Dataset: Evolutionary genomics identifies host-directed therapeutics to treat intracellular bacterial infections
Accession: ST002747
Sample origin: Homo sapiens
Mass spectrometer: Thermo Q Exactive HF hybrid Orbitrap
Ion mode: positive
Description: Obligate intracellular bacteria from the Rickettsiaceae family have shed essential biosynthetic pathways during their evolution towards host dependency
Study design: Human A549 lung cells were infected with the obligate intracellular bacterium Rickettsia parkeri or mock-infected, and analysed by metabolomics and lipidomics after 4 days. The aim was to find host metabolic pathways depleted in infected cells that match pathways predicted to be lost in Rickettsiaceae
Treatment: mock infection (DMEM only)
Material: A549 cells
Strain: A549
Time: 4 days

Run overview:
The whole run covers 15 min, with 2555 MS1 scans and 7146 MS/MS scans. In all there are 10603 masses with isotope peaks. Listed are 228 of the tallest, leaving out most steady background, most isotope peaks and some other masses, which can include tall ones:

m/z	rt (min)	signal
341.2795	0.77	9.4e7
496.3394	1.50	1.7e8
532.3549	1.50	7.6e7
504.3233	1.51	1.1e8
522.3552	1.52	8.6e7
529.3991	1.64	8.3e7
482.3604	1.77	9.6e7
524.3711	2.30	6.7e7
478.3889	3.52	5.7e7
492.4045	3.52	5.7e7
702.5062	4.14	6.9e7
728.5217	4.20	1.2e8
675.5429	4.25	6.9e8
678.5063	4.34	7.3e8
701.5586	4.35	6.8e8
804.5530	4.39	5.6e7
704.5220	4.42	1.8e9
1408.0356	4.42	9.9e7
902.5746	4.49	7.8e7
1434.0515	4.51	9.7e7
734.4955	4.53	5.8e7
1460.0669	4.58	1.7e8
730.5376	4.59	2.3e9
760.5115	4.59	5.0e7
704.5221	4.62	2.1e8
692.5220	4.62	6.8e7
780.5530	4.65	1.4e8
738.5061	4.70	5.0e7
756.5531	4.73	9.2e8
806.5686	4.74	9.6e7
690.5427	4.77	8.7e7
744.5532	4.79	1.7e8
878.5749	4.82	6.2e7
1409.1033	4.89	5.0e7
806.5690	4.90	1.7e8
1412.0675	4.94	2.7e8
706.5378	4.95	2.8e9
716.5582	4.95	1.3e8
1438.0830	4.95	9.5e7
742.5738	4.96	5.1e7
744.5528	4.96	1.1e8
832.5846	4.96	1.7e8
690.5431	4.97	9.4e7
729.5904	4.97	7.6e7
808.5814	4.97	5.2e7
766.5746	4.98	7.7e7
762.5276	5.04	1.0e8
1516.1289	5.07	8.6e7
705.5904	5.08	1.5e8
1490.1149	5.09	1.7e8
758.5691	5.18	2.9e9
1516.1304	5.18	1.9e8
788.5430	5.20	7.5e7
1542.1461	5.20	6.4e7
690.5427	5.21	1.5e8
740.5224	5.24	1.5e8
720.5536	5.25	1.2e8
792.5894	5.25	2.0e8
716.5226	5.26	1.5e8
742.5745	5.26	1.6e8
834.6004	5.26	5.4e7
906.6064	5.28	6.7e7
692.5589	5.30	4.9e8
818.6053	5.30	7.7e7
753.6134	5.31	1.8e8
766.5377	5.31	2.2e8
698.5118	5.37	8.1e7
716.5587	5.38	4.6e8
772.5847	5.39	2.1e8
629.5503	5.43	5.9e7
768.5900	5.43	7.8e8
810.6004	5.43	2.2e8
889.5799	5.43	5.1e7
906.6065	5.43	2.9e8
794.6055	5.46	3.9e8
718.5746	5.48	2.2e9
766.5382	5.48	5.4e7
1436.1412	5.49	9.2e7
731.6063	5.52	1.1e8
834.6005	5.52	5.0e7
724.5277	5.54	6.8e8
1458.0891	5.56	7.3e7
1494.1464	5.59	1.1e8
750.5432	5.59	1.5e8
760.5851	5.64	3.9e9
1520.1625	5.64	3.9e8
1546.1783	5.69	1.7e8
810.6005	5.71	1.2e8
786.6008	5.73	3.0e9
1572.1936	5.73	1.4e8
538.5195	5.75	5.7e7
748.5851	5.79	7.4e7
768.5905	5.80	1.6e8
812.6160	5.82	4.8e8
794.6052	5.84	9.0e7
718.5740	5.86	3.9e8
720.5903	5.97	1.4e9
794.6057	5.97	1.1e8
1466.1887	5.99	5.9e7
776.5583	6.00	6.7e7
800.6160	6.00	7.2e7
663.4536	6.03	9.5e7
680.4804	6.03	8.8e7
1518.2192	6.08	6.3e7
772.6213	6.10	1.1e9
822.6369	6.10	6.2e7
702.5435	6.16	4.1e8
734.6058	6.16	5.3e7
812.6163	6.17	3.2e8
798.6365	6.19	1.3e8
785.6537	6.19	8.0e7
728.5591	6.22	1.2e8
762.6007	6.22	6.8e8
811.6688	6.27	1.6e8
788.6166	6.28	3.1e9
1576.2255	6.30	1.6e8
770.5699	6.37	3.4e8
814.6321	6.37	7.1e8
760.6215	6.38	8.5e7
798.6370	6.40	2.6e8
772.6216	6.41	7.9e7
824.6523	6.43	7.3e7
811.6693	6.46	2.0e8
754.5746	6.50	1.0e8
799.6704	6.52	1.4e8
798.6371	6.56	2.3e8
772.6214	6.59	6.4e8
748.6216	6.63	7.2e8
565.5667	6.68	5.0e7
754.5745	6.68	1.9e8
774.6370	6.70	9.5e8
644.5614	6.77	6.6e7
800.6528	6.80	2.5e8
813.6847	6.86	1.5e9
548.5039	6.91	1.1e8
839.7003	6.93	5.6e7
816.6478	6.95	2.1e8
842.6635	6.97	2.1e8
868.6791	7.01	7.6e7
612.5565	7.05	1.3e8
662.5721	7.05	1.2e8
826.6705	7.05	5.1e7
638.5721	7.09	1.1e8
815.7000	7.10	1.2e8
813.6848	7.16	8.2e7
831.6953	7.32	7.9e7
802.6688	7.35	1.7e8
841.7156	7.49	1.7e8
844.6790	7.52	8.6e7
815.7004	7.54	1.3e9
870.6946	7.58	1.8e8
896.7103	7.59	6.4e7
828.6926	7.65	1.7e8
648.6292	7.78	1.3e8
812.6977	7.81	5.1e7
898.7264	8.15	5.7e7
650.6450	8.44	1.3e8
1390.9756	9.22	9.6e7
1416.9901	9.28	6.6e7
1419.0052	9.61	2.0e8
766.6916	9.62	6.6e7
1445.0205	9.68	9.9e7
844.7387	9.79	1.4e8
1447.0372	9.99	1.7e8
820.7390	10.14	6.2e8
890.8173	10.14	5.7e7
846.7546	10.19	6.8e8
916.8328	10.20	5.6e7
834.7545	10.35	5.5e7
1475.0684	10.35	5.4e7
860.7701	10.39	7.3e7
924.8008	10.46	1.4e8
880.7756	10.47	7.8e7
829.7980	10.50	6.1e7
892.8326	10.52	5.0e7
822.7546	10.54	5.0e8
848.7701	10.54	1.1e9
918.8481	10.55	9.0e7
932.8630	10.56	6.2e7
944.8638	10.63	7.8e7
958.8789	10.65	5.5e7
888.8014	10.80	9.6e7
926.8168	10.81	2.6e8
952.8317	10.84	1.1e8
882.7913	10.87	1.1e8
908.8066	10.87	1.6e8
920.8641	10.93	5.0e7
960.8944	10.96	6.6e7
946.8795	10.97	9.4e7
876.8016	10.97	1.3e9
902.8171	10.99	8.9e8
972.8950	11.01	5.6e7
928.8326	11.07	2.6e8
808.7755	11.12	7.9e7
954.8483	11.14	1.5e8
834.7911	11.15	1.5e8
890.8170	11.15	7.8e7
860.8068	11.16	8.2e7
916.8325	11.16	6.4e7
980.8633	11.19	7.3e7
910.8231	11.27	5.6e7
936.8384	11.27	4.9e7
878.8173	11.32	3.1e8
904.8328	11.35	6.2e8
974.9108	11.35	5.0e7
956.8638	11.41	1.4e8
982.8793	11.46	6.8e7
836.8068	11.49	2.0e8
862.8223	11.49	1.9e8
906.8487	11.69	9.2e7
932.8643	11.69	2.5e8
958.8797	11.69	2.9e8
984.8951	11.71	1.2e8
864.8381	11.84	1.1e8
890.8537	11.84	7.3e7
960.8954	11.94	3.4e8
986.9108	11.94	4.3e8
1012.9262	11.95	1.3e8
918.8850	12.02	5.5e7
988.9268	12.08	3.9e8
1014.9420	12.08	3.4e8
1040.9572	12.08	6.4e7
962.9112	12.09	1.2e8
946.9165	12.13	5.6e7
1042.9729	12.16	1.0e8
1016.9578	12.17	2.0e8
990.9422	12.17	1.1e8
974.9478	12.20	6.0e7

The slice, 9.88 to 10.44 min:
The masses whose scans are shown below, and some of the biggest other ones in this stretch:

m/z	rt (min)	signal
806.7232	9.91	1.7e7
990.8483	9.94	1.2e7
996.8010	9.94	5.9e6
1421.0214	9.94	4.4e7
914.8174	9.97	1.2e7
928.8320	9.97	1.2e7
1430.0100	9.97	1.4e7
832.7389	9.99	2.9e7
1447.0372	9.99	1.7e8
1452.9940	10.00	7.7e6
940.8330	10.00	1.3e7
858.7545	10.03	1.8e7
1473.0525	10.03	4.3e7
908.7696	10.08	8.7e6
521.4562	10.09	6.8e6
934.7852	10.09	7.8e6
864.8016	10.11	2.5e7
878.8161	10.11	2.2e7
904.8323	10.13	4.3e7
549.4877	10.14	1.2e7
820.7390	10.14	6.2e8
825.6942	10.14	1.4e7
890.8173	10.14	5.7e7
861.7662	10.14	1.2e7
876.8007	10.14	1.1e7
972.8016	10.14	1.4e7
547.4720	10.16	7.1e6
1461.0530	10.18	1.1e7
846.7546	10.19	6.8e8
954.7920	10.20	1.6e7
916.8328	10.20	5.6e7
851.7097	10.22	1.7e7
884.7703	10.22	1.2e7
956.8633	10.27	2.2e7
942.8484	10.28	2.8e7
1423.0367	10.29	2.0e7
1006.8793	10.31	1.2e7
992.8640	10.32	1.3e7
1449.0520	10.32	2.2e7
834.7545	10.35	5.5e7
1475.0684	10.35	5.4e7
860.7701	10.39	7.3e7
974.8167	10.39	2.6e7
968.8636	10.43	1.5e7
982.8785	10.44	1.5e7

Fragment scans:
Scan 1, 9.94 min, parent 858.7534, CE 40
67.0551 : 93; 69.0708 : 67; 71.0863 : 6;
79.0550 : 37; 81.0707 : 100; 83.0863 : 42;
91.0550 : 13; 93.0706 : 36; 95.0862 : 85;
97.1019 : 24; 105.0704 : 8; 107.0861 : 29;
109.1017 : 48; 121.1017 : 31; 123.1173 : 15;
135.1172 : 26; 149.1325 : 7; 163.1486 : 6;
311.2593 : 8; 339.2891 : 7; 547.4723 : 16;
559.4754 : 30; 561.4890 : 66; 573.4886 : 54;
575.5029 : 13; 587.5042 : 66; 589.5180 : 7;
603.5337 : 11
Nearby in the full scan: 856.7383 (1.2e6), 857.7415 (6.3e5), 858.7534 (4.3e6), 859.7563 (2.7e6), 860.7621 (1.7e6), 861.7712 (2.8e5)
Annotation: [M+NH4]+ of TG 51:4, C54H96O6 (rule-based lipid annotation).
Fragment ions: 67.0551 C5H7+ | 69.0708 C5H9+ | 71.0863 C5H11+ | 79.0550 C6H7+ | 81.0707 C6H9+ | 83.0863 C6H11+ | 91.0550 C7H7+ | 93.0706 C7H9+ | 95.0862 C7H11+ | 97.1019 C7H13+ | 105.0704 C8H9+ | 107.0861 C8H11+ | 109.1017 C8H13+ | 121.1017 C9H13+ | 123.1173 C9H15+ | 135.1172 C10H15+ | 149.1325 C11H17+ | 163.1486 C12H19+ | 311.2593 C19H35O3+ | 559.4754 C36H63O4+

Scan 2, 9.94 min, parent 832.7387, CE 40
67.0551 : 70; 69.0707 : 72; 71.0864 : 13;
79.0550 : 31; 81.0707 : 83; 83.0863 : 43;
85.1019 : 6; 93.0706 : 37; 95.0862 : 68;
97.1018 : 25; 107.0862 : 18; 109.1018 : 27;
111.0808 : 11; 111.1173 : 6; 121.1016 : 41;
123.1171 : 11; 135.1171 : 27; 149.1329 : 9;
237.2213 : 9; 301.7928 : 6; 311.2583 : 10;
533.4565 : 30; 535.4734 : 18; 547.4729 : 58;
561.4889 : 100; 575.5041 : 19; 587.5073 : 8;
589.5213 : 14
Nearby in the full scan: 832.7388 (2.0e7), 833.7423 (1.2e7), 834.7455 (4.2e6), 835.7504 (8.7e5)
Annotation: Level 3: TG 49:3 | C52H94O6 | [M+NH4]+.
Fragment ions: 67.0551 C5H7+ | 69.0707 C5H9+ | 71.0864 C5H11+ | 79.0550 C6H7+ | 81.0707 C6H9+ | 83.0863 C6H11+ | 85.1019 C6H13+ | 93.0706 C7H9+ | 95.0862 C7H11+ | 97.1018 C7H13+ | 107.0862 C8H11+ | 109.1018 C8H13+ | 111.0808 C7H11O+ | 111.1173 C8H15+ | 121.1016 C9H13+ | 123.1171 C9H15+ | 135.1171 C10H15+ | 149.1329 C11H17+ | 535.4734 C34H63O4+ | 587.5073 C38H67O4+ | 589.5213 C38H69O4+

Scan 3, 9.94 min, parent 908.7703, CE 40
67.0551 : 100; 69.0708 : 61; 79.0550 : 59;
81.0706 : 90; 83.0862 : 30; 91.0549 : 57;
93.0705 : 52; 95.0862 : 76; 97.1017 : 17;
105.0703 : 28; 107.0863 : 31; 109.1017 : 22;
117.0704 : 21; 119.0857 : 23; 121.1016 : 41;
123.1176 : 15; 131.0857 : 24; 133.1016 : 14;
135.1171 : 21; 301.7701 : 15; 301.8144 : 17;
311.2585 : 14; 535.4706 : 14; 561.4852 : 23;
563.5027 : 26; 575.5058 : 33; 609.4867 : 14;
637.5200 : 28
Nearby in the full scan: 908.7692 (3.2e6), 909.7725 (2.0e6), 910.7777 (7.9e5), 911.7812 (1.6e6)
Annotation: Lipid: TG 55:7 (C58H98O6, [M+NH4]+).
Fragment ions: 67.0551 C5H7+ | 69.0708 C5H9+ | 79.0550 C6H7+ | 81.0706 C6H9+ | 83.0862 C6H11+ | 91.0549 C7H7+ | 93.0705 C7H9+ | 95.0862 C7H11+ | 97.1017 C7H13+ | 105.0703 C8H9+ | 107.0863 C8H11+ | 109.1017 C8H13+ | 117.0704 C9H9+ | 119.0857 C9H11+ | 121.1016 C9H13+ | 123.1176 C9H15+ | 131.0857 C10H11+ | 133.1016 C10H13+ | 135.1171 C10H15+ | 575.5058 C37H67O4+

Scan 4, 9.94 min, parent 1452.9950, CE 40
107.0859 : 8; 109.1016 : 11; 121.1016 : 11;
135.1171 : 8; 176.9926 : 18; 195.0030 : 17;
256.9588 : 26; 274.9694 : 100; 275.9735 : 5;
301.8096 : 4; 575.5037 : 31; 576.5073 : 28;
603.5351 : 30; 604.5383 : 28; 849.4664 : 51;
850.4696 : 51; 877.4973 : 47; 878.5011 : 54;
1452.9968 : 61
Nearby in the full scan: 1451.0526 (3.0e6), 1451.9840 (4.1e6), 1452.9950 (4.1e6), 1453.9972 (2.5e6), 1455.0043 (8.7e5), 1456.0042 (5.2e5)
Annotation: Tentative composition C79H146NaO17P2+. The selected precursor is its M+1 isotope peak.

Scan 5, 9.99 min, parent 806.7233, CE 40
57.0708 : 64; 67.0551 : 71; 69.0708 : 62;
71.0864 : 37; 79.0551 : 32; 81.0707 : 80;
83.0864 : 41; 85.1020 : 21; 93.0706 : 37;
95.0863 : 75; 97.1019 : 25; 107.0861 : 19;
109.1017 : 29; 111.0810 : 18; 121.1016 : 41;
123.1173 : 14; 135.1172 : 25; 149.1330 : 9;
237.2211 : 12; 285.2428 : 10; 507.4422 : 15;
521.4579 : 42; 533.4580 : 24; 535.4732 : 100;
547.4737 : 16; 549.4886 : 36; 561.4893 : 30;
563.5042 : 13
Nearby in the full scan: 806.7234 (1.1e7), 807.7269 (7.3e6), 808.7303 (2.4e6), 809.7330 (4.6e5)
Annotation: triacylglycerol; TG 47:2; C50H92O6; [M+NH4]+.
Fragment ions: 57.0708 C4H9+ | 67.0551 C5H7+ | 69.0708 C5H9+ | 71.0864 C5H11+ | 79.0551 C6H7+ | 81.0707 C6H9+ | 83.0864 C6H11+ | 85.1020 C6H13+ | 93.0706 C7H9+ | 95.0863 C7H11+ | 97.1019 C7H13+ | 107.0861 C8H11+ | 109.1017 C8H13+ | 111.0810 C7H11O+ | 121.1016 C9H13+ | 123.1173 C9H15+ | 135.1172 C10H15+ | 149.1330 C11H17+ | 507.4422 C32H59O4+ | 521.4579 C33H61O4+ | 533.4580 C34H61O4+ | 547.4737 C35H63O4+ | 561.4893 C36H65O4+

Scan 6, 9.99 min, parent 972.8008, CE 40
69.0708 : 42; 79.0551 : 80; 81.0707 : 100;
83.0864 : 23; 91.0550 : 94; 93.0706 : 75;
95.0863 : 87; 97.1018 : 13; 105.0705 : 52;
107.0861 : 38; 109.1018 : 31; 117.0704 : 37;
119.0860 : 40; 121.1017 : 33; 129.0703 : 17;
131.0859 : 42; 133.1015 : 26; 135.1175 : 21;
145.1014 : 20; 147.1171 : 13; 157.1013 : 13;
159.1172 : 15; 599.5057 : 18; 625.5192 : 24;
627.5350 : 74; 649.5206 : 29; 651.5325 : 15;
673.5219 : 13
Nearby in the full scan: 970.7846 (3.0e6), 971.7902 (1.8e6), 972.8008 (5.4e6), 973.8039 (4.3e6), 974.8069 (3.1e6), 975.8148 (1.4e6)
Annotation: Level 3: TG 60:10 | C63H102O6 | [M+NH4]+.
Fragment ions: 69.0708 C5H9+ | 79.0551 C6H7+ | 81.0707 C6H9+ | 83.0864 C6H11+ | 91.0550 C7H7+ | 93.0706 C7H9+ | 95.0863 C7H11+ | 97.1018 C7H13+ | 105.0705 C8H9+ | 107.0861 C8H11+ | 109.1018 C8H13+ | 117.0704 C9H9+ | 119.0860 C9H11+ | 121.1017 C9H13+ | 129.0703 C10H9+ | 131.0859 C10H11+ | 133.1015 C10H13+ | 135.1175 C10H15+ | 145.1014 C11H13+ | 147.1171 C11H15+ | 157.1013 C12H13+ | 159.1172 C12H15+ | 599.5057 C39H67O4+ | 649.5206 C43H69O4+ | 673.5219 C45H69O4+

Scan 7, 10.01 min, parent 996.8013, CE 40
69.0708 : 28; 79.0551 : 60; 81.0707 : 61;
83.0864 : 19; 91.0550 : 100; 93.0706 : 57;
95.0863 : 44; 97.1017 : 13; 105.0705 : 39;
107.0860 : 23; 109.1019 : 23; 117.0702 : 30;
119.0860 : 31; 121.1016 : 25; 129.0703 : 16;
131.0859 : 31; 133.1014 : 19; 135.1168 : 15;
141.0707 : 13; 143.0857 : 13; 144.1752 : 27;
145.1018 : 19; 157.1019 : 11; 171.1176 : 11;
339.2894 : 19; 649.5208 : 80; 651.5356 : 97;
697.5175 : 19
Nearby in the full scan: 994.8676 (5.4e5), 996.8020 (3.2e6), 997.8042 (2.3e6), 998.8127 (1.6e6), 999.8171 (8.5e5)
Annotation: The ion is C65H106NO6+. Estimated probability 1.00. Likely class: Glycerolipids.
Fragment ions: 69.0708 C5H9+ | 79.0551 C6H7+ | 81.0707 C6H9+ | 83.0864 C6H11+ | 91.0550 C7H7+ | 93.0706 C7H9+ | 95.0863 C7H11+ | 97.1017 C7H13+ | 105.0705 C8H9+ | 107.0860 C8H11+ | 109.1019 C8H13+ | 117.0702 C9H9+ | 119.0860 C9H11+ | 121.1016 C9H13+ | 129.0703 C10H9+ | 131.0859 C10H11+ | 133.1014 C10H13+ | 135.1168 C10H15+ | 141.0707 C11H9+ | 143.0857 C11H11+ | 145.1018 C11H13+ | 157.1019 C12H13+ | 171.1176 C13H15+ | 649.5208 C43H69O4+

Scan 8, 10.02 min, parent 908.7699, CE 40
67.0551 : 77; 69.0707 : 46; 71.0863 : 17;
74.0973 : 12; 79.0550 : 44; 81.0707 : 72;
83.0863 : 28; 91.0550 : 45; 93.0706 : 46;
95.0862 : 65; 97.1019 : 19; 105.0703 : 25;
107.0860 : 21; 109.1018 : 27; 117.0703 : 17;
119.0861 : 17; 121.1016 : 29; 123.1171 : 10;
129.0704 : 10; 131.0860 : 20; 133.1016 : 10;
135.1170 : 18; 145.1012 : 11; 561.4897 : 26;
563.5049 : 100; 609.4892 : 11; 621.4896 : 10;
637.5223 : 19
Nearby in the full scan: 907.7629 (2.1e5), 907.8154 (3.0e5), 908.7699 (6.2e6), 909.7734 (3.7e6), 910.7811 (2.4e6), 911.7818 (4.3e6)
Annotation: The ion is C58H102NO6+. Estimated probability 1.00.
Fragment ions: 67.0551 C5H7+ | 69.0707 C5H9+ | 71.0863 C5H11+ | 79.0550 C6H7+ | 81.0707 C6H9+ | 83.0863 C6H11+ | 91.0550 C7H7+ | 93.0706 C7H9+ | 95.0862 C7H11+ | 97.1019 C7H13+ | 105.0703 C8H9+ | 107.0860 C8H11+ | 109.1018 C8H13+ | 117.0703 C9H9+ | 119.0861 C9H11+ | 121.1016 C9H13+ | 123.1171 C9H15+ | 129.0704 C10H9+ | 131.0860 C10H11+ | 133.1016 C10H13+ | 135.1170 C10H15+ | 145.1012 C11H13+ | 561.4897 C36H65O4+ | 563.5049 C36H67O4+ | 609.4892 C40H65O4+ | 621.4896 C41H65O4+ | 637.5223 C42H69O4+

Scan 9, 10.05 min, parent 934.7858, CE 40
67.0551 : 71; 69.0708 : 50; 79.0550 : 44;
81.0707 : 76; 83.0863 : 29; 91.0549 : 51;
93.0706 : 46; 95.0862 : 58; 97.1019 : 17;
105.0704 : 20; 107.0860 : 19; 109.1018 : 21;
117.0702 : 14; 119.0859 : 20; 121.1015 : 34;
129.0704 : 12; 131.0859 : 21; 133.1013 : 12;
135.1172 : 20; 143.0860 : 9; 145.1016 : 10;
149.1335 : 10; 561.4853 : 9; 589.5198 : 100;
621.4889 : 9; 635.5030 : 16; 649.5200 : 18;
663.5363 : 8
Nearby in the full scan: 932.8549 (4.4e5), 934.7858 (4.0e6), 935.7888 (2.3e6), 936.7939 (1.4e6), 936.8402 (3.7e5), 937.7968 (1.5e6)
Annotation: Level 3: TG 57:8 | C60H100O6 | [M+NH4]+.
Fragment ions: 67.0551 C5H7+ | 69.0708 C5H9+ | 79.0550 C6H7+ | 81.0707 C6H9+ | 83.0863 C6H11+ | 91.0549 C7H7+ | 93.0706 C7H9+ | 95.0862 C7H11+ | 97.1019 C7H13+ | 105.0704 C8H9+ | 107.0860 C8H11+ | 109.1018 C8H13+ | 117.0702 C9H9+ | 119.0859 C9H11+ | 121.1015 C9H13+ | 129.0704 C10H9+ | 131.0859 C10H11+ | 133.1013 C10H13+ | 135.1172 C10H15+ | 143.0860 C11H11+ | 145.1016 C11H13+ | 149.1335 C11H17+ | 663.5363 C44H71O4+

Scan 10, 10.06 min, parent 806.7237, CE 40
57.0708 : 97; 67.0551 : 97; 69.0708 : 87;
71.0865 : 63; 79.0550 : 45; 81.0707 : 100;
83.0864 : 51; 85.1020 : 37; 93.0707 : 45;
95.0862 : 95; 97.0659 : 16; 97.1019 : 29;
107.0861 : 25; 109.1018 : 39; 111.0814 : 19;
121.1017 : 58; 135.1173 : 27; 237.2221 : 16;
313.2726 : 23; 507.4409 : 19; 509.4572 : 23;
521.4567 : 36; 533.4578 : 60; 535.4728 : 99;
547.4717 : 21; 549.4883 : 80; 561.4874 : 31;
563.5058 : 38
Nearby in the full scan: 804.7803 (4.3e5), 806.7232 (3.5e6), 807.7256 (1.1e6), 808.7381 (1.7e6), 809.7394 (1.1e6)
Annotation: Lipid: TG 47:2 (C50H92O6, [M+NH4]+).
Fragment ions: 57.0708 C4H9+ | 67.0551 C5H7+ | 69.0708 C5H9+ | 71.0865 C5H11+ | 79.0550 C6H7+ | 81.0707 C6H9+ | 83.0864 C6H11+ | 85.1020 C6H13+ | 93.0707 C7H9+ | 95.0862 C7H11+ | 97.0659 C6H9O+ | 97.1019 C7H13+ | 107.0861 C8H11+ | 109.1018 C8H13+ | 111.0814 C7H11O+ | 121.1017 C9H13+ | 135.1173 C10H15+ | 237.2221 C16H29O+ | 533.4578 C34H61O4+ | 563.5058 C36H67O4+

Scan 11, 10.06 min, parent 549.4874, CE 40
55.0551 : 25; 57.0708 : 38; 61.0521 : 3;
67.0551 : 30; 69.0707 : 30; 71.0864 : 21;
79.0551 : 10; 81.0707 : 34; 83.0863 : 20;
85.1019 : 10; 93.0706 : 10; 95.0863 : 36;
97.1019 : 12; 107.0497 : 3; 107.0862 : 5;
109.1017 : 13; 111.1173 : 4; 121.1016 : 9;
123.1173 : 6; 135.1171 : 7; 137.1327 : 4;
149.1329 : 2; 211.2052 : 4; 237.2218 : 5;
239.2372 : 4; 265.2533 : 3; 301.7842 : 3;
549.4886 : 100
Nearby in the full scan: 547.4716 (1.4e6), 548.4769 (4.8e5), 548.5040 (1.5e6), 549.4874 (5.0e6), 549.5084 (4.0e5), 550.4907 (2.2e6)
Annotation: The ion is C35H65O4+. Estimated probability 1.00.
Fragment ions: 55.0551 C4H7+ | 57.0708 C4H9+ | 67.0551 C5H7+ | 69.0707 C5H9+ | 71.0864 C5H11+ | 79.0551 C6H7+ | 81.0707 C6H9+ | 83.0863 C6H11+ | 85.1019 C6H13+ | 93.0706 C7H9+ | 95.0863 C7H11+ | 97.1019 C7H13+ | 107.0497 C7H7O+ | 107.0862 C8H11+ | 109.1017 C8H13+ | 111.1173 C8H15+ | 121.1016 C9H13+ | 123.1173 C9H15+ | 135.1171 C10H15+ | 137.1327 C10H17+ | 149.1329 C11H17+ | 237.2218 C16H29O+ | 265.2533 C18H33O+ | 549.4886 C35H65O4+ precursor

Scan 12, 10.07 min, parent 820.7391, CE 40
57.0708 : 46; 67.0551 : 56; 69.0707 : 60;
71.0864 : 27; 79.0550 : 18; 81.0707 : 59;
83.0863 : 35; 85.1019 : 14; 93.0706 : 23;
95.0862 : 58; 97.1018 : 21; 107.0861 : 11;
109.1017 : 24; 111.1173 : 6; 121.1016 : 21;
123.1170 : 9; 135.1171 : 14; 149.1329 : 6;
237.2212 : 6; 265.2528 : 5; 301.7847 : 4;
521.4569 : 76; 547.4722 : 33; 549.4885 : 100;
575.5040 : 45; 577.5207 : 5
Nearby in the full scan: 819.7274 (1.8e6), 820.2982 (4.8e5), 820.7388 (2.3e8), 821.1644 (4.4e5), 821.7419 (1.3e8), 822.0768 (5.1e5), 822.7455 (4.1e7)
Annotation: Lipid: TG 48:2 (C51H94O6, [M+NH4]+).
Fragment ions: 57.0708 C4H9+ | 67.0551 C5H7+ | 69.0707 C5H9+ | 71.0864 C5H11+ | 79.0550 C6H7+ | 81.0707 C6H9+ | 83.0863 C6H11+ | 85.1019 C6H13+ | 93.0706 C7H9+ | 95.0862 C7H11+ | 97.1018 C7H13+ | 107.0861 C8H11+ | 109.1017 C8H13+ | 111.1173 C8H15+ | 121.1016 C9H13+ | 123.1170 C9H15+ | 135.1171 C10H15+ | 149.1329 C11H17+ | 577.5207 C37H69O4+

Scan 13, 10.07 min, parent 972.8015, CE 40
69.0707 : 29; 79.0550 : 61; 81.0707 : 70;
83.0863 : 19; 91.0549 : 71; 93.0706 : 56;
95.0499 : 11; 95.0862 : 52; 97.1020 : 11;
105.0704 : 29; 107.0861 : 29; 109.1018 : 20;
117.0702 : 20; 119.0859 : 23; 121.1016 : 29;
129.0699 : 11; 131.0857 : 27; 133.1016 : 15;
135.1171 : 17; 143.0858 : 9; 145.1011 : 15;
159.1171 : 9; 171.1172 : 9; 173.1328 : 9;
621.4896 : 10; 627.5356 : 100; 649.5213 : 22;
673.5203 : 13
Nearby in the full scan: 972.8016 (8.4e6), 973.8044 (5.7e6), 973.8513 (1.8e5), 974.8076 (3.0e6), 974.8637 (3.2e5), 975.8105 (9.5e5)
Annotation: [M+NH4]+ of TG 60:10, C63H102O6 (rule-based lipid annotation). Sum composition; the individual chains are not resolved.
Fragment ions: 69.0707 C5H9+ | 79.0550 C6H7+ | 81.0707 C6H9+ | 83.0863 C6H11+ | 91.0549 C7H7+ | 93.0706 C7H9+ | 95.0499 C6H7O+ | 95.0862 C7H11+ | 97.1020 C7H13+ | 105.0704 C8H9+ | 107.0861 C8H11+ | 109.1018 C8H13+ | 117.0702 C9H9+ | 119.0859 C9H11+ | 121.1016 C9H13+ | 129.0699 C10H9+ | 131.0857 C10H11+ | 133.1016 C10H13+ | 135.1171 C10H15+ | 143.0858 C11H11+ | 145.1011 C11H13+ | 159.1171 C12H15+ | 171.1172 C13H15+ | 173.1328 C13H17+ | 621.4896 C41H65O4+ | 649.5213 C43H69O4+

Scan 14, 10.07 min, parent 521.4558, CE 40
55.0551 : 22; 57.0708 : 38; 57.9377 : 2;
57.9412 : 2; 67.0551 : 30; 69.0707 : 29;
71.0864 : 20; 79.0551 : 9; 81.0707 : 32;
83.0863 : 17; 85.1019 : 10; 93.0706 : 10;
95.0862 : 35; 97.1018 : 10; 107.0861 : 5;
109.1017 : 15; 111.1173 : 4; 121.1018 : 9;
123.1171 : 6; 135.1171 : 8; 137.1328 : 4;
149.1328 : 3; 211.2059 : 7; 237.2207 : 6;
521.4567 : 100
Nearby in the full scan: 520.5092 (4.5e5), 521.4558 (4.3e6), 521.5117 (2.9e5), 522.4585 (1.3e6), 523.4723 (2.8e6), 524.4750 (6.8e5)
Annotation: The ion is C33H61O4+. Estimated probability 0.99.
Fragment ions: 55.0551 C4H7+ | 57.0708 C4H9+ | 67.0551 C5H7+ | 69.0707 C5H9+ | 71.0864 C5H11+ | 79.0551 C6H7+ | 81.0707 C6H9+ | 83.0863 C6H11+ | 85.1019 C6H13+ | 93.0706 C7H9+ | 95.0862 C7H11+ | 97.1018 C7H13+ | 107.0861 C8H11+ | 109.1017 C8H13+ | 111.1173 C8H15+ | 121.1018 C9H13+ | 123.1171 C9H15+ | 135.1171 C10H15+ | 137.1328 C10H17+ | 149.1328 C11H17+ | 521.4567 C33H61O4+ precursor

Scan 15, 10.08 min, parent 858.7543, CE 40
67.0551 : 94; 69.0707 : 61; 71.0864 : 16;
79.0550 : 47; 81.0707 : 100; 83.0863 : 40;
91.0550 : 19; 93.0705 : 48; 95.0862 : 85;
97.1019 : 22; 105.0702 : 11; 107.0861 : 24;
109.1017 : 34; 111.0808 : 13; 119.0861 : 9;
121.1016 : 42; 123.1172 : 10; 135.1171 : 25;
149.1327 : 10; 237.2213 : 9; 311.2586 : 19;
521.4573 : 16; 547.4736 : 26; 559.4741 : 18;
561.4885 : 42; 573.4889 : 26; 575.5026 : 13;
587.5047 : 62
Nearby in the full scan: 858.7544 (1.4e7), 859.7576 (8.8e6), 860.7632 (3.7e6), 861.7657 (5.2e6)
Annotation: [M+NH4]+ of TG 51:4, C54H96O6 (rule-based lipid annotation). Only the total of carbons and double bonds is known.
Fragment ions: 67.0551 C5H7+ | 69.0707 C5H9+ | 71.0864 C5H11+ | 79.0550 C6H7+ | 81.0707 C6H9+ | 83.0863 C6H11+ | 91.0550 C7H7+ | 93.0705 C7H9+ | 95.0862 C7H11+ | 97.1019 C7H13+ | 105.0702 C8H9+ | 107.0861 C8H11+ | 109.1017 C8H13+ | 111.0808 C7H11O+ | 119.0861 C9H11+ | 121.1016 C9H13+ | 123.1172 C9H15+ | 135.1171 C10H15+ | 149.1327 C11H17+ | 547.4736 C35H63O4+ | 559.4741 C36H63O4+ | 587.5047 C38H67O4+

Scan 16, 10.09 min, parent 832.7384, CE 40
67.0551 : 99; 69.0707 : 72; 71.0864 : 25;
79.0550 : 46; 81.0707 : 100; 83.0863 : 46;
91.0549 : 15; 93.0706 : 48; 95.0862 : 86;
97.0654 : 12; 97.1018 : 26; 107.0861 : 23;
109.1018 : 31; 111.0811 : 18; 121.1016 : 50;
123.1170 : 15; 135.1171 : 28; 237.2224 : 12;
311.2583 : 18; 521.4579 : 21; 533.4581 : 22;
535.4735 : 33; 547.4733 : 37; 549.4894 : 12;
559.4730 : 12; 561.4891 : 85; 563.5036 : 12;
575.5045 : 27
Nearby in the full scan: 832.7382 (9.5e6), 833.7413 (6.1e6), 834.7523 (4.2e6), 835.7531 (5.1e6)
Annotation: triacylglycerol; TG 49:3; C52H94O6; [M+NH4]+. Sum composition; the individual chains are not resolved.
Fragment ions: 67.0551 C5H7+ | 69.0707 C5H9+ | 71.0864 C5H11+ | 79.0550 C6H7+ | 81.0707 C6H9+ | 83.0863 C6H11+ | 91.0549 C7H7+ | 93.0706 C7H9+ | 95.0862 C7H11+ | 97.0654 C6H9O+ | 97.1018 C7H13+ | 107.0861 C8H11+ | 109.1018 C8H13+ | 111.0811 C7H11O+ | 121.1016 C9H13+ | 123.1170 C9H15+ | 135.1171 C10H15+ | 237.2224 C16H29O+ | 521.4579 C33H61O4+ | 533.4581 C34H61O4+ | 535.4735 C34H63O4+ | 547.4733 C35H63O4+ | 549.4894 C35H65O4+ | 561.4891 C36H65O4+

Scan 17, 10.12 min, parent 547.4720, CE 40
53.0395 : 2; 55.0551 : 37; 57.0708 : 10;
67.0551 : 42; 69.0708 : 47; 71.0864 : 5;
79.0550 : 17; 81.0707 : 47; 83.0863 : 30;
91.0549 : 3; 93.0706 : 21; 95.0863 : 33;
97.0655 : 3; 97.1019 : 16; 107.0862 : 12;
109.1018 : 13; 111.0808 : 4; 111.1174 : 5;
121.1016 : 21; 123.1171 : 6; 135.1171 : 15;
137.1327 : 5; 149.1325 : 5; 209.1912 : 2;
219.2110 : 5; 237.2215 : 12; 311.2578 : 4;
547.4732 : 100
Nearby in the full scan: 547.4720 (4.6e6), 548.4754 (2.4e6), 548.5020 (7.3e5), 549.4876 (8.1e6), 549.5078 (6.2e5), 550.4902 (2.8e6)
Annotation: The ion is C35H63O4+. Estimated probability 0.99. Likely class: Glycerolipids.
Fragment ions: 53.0395 C4H5+ | 55.0551 C4H7+ | 57.0708 C4H9+ | 67.0551 C5H7+ | 69.0708 C5H9+ | 71.0864 C5H11+ | 79.0550 C6H7+ | 81.0707 C6H9+ | 83.0863 C6H11+ | 91.0549 C7H7+ | 93.0706 C7H9+ | 95.0863 C7H11+ | 97.0655 C6H9O+ | 97.1019 C7H13+ | 107.0862 C8H11+ | 109.1018 C8H13+ | 111.0808 C7H11O+ | 111.1174 C8H15+ | 121.1016 C9H13+ | 123.1171 C9H15+ | 135.1171 C10H15+ | 137.1327 C10H17+ | 149.1325 C11H17+ | 209.1912 C14H25O+ | 219.2110 C16H27+ | 547.4732 C35H63O4+ precursor

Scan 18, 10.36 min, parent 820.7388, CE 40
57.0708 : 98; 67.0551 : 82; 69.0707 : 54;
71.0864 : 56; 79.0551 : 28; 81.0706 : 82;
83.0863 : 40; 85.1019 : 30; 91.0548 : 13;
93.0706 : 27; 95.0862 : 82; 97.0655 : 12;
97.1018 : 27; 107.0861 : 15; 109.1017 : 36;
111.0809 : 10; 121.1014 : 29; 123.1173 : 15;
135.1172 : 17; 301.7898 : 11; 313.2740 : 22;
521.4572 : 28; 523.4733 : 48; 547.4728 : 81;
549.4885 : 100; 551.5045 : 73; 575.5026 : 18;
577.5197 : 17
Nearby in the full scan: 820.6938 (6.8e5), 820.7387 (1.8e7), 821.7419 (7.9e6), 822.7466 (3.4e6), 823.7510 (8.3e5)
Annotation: Level 3: TG 48:2 | C51H94O6 | [M+NH4]+.
Fragment ions: 57.0708 C4H9+ | 67.0551 C5H7+ | 69.0707 C5H9+ | 71.0864 C5H11+ | 79.0551 C6H7+ | 81.0706 C6H9+ | 83.0863 C6H11+ | 85.1019 C6H13+ | 91.0548 C7H7+ | 93.0706 C7H9+ | 95.0862 C7H11+ | 97.0655 C6H9O+ | 97.1018 C7H13+ | 107.0861 C8H11+ | 109.1017 C8H13+ | 111.0809 C7H11O+ | 121.1014 C9H13+ | 123.1173 C9H15+ | 135.1172 C10H15+ | 523.4733 C33H63O4+

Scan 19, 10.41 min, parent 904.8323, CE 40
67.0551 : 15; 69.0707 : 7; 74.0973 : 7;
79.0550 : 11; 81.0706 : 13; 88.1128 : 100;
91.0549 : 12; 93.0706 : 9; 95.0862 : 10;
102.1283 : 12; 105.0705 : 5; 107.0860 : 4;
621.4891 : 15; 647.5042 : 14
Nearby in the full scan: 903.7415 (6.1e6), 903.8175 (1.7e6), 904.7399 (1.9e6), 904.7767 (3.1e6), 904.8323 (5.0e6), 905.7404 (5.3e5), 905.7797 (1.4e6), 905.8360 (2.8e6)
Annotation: The ion is C57H110NO6+. Estimated probability 0.92.
Fragment ions: 67.0551 C5H7+ | 69.0707 C5H9+ | 79.0550 C6H7+ | 81.0706 C6H9+ | 91.0549 C7H7+ | 93.0706 C7H9+ | 95.0862 C7H11+ | 105.0705 C8H9+ | 107.0860 C8H11+

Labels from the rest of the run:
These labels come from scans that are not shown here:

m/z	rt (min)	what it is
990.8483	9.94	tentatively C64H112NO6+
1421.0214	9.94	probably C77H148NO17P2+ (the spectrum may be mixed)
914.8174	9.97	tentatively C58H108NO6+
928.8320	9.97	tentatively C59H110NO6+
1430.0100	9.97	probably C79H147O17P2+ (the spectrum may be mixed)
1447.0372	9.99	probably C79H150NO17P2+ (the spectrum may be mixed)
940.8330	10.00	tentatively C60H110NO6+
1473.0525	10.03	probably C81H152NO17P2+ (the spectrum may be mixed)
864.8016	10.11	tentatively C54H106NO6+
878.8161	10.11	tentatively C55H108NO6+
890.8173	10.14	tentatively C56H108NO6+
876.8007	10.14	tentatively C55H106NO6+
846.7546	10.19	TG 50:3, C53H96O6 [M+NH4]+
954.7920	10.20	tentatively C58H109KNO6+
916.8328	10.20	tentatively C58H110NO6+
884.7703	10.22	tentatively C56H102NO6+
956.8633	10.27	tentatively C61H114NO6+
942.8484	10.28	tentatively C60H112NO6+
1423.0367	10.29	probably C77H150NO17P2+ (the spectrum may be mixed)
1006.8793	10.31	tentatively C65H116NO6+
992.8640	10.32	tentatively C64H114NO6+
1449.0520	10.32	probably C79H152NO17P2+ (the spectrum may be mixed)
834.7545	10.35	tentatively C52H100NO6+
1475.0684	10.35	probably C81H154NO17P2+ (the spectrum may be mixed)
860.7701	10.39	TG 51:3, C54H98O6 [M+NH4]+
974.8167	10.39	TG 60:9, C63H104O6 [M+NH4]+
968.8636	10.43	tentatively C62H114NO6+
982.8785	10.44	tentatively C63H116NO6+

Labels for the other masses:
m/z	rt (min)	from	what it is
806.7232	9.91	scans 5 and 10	TG 47:2, C50H92O6 [M+NH4]+
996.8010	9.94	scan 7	C65H106NO6+
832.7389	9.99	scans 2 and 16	TG 49:3, C52H94O6 [M+NH4]+
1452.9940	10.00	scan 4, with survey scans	probably an isotope peak of 1451.9869
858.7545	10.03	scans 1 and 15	TG 51:4, C54H96O6 [M+NH4]+
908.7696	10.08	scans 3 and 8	TG 55:7, C58H98O6 [M+NH4]+
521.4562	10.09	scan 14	C33H61O4+
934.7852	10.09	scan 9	TG 57:8, C60H100O6 [M+NH4]+
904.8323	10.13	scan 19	C57H110NO6+
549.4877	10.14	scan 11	C35H65O4+
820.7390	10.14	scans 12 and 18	TG 48:2, C51H94O6 [M+NH4]+
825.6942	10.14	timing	probably [M+Na]+ of the molecule that gives 820.7390 (TG 48:2)
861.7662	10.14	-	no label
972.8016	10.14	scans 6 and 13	TG 60:10, C63H102O6 [M+NH4]+
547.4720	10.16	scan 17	C35H63O4+
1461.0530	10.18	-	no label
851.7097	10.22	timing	probably [M+Na]+ of the molecule that gives 846.7546 (TG 50:3)

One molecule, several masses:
- At 10.14 min, 2 masses probably come from one molecule, TG 48:2 (C51H94O6): 820.7390 [M+NH4]+ and 825.6942 [M+Na]+.
- At 10.19 min, 2 masses probably come from one molecule, TG 50:3 (C53H96O6): 846.7546 [M+NH4]+ and 851.7097 [M+Na]+.